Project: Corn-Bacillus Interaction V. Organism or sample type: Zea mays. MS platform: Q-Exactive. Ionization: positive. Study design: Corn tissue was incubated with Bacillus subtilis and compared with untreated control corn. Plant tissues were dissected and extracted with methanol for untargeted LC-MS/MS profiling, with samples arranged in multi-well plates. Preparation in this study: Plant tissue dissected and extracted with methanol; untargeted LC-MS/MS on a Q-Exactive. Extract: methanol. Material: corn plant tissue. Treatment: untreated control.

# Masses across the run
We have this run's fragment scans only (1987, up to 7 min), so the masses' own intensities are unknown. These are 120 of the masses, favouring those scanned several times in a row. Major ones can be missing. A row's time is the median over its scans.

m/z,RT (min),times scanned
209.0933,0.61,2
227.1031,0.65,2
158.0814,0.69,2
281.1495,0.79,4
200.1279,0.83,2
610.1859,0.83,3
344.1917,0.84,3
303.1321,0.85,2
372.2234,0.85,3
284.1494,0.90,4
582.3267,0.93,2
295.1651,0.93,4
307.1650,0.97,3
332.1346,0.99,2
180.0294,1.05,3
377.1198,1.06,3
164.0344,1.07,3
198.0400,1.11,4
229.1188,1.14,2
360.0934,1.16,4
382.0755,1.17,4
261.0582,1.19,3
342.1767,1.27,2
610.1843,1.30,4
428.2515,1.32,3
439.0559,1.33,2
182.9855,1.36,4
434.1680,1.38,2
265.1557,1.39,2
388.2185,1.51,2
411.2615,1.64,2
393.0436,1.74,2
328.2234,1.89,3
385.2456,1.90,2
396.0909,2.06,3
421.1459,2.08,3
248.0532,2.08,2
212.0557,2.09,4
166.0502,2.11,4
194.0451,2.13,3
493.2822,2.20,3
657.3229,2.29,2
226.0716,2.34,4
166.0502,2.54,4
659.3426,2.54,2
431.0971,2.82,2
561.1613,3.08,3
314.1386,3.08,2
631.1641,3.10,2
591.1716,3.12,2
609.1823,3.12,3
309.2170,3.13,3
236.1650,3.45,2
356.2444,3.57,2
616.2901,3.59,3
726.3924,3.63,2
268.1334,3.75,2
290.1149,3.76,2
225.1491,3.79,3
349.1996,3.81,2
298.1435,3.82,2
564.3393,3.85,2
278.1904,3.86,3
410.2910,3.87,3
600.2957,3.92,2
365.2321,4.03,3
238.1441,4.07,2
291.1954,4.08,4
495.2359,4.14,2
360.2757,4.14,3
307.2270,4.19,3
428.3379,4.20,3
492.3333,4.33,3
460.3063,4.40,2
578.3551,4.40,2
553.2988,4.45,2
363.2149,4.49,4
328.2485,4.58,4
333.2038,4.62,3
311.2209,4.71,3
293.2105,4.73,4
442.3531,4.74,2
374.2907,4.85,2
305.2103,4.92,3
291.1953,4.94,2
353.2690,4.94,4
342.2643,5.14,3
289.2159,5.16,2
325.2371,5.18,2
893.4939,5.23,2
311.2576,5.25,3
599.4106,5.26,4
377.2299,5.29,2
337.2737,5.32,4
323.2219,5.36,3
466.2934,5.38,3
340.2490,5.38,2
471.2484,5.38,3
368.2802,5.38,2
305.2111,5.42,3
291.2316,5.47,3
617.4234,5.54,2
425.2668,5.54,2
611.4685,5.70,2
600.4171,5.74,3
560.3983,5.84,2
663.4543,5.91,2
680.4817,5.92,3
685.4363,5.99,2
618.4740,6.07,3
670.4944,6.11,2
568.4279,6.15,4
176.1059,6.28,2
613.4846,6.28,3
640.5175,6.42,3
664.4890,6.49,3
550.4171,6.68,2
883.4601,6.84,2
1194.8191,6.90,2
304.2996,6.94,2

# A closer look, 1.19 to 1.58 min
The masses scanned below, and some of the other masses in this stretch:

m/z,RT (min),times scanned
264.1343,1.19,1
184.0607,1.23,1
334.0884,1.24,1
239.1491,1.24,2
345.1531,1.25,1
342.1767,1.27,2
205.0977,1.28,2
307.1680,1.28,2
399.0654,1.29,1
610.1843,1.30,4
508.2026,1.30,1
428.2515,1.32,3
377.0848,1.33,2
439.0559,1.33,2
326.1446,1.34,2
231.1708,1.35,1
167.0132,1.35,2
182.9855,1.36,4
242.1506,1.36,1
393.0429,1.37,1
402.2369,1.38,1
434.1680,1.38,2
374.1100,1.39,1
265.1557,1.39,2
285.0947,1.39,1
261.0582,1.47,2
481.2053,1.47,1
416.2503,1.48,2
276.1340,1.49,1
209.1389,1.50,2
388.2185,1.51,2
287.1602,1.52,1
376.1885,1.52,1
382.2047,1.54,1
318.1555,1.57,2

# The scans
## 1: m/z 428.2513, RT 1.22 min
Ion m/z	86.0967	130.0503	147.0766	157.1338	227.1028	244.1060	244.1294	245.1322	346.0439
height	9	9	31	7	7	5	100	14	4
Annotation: Likely formula C19H33N5O6 ([M+H]+, ion C19H34N5O6+). (p = 0.99). Likely class: Polypeptides.
Candidates for C19H33N5O6 [M+H]+, with the chance of each: CCC(C)C(NC(=O)C(C)N)C(=O)N1CCCC1C(=O)NC(CCC(N)=O)C(=O)O (in silico) 14% | CC(C)CC(NC(=O)C(C)N)C(=O)N1CCCC1C(=O)NC(CCC(N)=O)C(=O)O (in silico) 9% | other 77%
Peak assignments: 86.0967 C5H12N+ | 130.0503 C5H8NO3+ | 147.0766 C5H11N2O3+ | 157.1338 C8H17N2O+ | 227.1028 C10H15N2O4+ | 244.1294 C10H18N3O4+

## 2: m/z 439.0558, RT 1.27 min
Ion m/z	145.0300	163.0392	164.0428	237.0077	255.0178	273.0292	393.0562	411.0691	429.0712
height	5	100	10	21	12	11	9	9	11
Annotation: Reads as calcium adduct ion (CaC17H19O11+). (p = 0.75)

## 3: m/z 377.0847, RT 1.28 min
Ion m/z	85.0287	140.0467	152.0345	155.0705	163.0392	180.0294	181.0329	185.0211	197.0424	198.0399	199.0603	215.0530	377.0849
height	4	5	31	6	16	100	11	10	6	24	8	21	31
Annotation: Best ion formula, uncertain: C16H18NaO9+. Some main peaks are unassigned, so the spectrum may be mixed.

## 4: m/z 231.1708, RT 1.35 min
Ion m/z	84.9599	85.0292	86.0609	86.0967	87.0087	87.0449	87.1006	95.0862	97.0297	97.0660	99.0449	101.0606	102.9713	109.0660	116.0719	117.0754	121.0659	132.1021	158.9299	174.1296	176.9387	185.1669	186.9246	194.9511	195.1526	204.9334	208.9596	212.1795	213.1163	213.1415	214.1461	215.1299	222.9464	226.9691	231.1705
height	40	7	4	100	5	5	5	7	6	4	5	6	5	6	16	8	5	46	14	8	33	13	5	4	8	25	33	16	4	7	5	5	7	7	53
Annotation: Likely formula C11H22N2O3 ([M+H]+, ion C11H23N2O3+).

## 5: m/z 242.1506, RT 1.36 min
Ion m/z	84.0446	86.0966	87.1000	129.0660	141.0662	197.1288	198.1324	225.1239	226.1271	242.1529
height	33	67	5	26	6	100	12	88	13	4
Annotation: The ion is C11H20N3O3+. Possibly formed in the source. (p = 1.00).
Peak assignments: 84.0446 C4H6NO+ | 86.0966 C5H12N+ | 129.0660 C5H9N2O2+ | 141.0662 C6H9N2O2+ | 197.1288 C10H17N2O2+ | 225.1239 C11H17N2O3+ | 242.1529 precursor

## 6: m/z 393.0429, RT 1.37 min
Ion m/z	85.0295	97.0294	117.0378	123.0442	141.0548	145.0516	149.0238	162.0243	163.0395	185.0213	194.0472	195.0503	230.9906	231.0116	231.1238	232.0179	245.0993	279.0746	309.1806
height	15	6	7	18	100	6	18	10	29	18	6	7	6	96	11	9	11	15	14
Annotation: Likely formula C15H14O11 ([M+Na]+, ion C15H14NaO11+). This scan alone may not settle the call. (p = 0.74).
Candidates for C15H14O11 [M+Na]+, with the chance of each: 2-O-Caffeoylhydroxycitric acid, O=C(O)CC(O)(C(=O)O)C(OC(=O)C=Cc1ccc(O)c(O)c1)C(=O)O 41% | other 59%
Peak assignments: 85.0295 C4H5O2+ | 97.0294 C5H5O2+ | 123.0442 C7H7O2+ | 141.0548 C7H9O3+ | 149.0238 C8H5O3+ | 163.0395 C9H7O3+ | 185.0213 C9H6NaO3+ | 231.0116 C6H8NaO8+

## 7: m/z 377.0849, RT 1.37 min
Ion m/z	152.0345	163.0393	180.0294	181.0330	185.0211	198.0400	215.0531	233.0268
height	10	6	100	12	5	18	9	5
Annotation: Best ion formula, uncertain: C16H18NaO9+. Some main peaks are unassigned, so the spectrum may be mixed.

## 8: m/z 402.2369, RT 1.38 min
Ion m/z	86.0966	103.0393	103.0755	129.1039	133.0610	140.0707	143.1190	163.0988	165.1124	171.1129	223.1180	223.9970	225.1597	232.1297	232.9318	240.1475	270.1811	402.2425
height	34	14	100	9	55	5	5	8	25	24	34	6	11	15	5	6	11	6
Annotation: Likely formula C17H31N5O6 ([M+H]+, ion C17H32N5O6+). This scan alone may not settle the call. (p = 0.72).
Candidates for C17H31N5O6 [M+H]+, with the chance of each: COC(=O)C(CCC(N)=O)NC(=O)C(CC(C)C)NC(=O)C(N)CCC(N)=O (in silico) 14% | other 86%
Peak assignments: 86.0966 C5H12N+ | 103.0393 C4H7O3+ | 103.0755 C5H11O2+ | 133.0610 C4H9N2O3+ | 140.0707 C7H10NO2+ | 143.1190 C7H15N2O+ | 163.0988 C8H11N4+ | 165.1124 C7H17O4+ | 171.1129 C8H15N2O2+ | 225.1597 C12H21N2O2+ | 232.1297 C9H18N3O4+ | 270.1811 C13H24N3O3+

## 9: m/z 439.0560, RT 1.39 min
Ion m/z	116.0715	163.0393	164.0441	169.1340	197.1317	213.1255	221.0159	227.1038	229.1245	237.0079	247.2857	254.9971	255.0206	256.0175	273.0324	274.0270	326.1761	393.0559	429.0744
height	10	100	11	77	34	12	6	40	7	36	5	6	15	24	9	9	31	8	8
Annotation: Reads as calcium adduct ion (CaC17H19O11+). This scan alone may not settle the call. (p = 0.69)

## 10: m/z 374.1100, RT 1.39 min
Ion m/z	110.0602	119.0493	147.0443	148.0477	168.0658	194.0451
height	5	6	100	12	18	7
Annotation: No annotation.

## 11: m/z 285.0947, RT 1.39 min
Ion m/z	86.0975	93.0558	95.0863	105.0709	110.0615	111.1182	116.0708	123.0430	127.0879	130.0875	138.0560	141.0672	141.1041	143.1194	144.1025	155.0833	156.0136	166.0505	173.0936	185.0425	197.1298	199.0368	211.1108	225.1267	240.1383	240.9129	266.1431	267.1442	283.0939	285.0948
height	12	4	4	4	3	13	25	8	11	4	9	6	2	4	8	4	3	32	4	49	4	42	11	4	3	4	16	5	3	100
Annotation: Low-mass fragments fit 116.0708 C5H10NO2+, 105.0709 C8H9+, 95.0863 C7H11+.

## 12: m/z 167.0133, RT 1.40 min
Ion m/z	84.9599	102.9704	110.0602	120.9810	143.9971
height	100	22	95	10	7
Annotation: Likely inorganic or metal-containing ion. This scan alone may not settle the call. (p = 0.76)

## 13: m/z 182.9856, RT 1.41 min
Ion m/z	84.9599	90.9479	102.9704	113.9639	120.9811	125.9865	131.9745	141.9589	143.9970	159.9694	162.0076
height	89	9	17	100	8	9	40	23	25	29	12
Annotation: Likely inorganic or metal-containing ion. (p = 0.80)

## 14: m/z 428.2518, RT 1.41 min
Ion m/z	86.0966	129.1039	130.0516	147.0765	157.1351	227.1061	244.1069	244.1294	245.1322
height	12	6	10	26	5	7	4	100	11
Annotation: Likely formula C19H33N5O6 ([M+H]+, ion C19H34N5O6+). (p = 0.96). Likely class: Polypeptides.
Candidates for C19H33N5O6 [M+H]+, with the chance of each: CCC(C)C(NC(=O)C(C)N)C(=O)N1CCCC1C(=O)NC(CCC(N)=O)C(=O)O (in silico) 13% | CC(C)CC(NC(=O)C(C)N)C(=O)N1CCCC1C(=O)NC(CCC(N)=O)C(=O)O (in silico) 8% | other 79%
Peak assignments: 86.0966 C5H12N+ | 147.0765 C5H11N2O3+ | 227.1061 C15H15O2+ | 244.1294 C10H18N3O4+

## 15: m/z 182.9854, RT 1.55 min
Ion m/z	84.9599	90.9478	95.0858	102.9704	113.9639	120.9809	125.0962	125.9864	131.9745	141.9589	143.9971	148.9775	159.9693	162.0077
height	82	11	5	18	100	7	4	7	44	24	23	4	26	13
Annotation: Likely inorganic or metal-containing ion. (p = 0.80)

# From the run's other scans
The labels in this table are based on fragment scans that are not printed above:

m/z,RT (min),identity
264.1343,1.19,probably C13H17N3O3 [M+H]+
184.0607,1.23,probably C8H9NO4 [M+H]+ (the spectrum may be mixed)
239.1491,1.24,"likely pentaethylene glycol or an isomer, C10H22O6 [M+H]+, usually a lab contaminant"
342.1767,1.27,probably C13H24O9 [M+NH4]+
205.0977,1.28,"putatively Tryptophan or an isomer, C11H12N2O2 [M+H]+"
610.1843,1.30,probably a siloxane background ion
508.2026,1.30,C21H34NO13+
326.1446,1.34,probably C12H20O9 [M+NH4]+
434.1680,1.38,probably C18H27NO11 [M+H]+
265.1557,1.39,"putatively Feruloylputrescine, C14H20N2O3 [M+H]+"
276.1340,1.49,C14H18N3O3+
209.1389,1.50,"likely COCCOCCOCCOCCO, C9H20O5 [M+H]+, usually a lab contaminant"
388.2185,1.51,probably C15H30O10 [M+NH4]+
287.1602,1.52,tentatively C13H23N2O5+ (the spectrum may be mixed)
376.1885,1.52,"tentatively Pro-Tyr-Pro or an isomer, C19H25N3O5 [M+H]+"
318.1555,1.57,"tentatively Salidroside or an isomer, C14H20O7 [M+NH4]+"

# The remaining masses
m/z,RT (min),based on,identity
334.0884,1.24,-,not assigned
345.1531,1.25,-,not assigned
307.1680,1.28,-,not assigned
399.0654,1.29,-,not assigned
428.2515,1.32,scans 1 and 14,probably C19H33N5O6 [M+H]+
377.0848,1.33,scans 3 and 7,tentatively C16H18NaO9+ (the spectrum may be mixed)
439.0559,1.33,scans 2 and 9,probably a calcium adduct ion
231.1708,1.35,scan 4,probably C11H22N2O3 [M+H]+
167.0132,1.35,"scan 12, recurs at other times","probably an inorganic or metal-containing ion (perhaps background, or a peak's tail)"
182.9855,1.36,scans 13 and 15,probably an inorganic or metal-containing ion
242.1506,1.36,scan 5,C11H20N3O3+
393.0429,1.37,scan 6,probably C15H14O11 [M+Na]+
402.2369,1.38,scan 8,probably C17H31N5O6 [M+H]+
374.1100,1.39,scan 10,not assigned
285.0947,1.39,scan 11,not assigned
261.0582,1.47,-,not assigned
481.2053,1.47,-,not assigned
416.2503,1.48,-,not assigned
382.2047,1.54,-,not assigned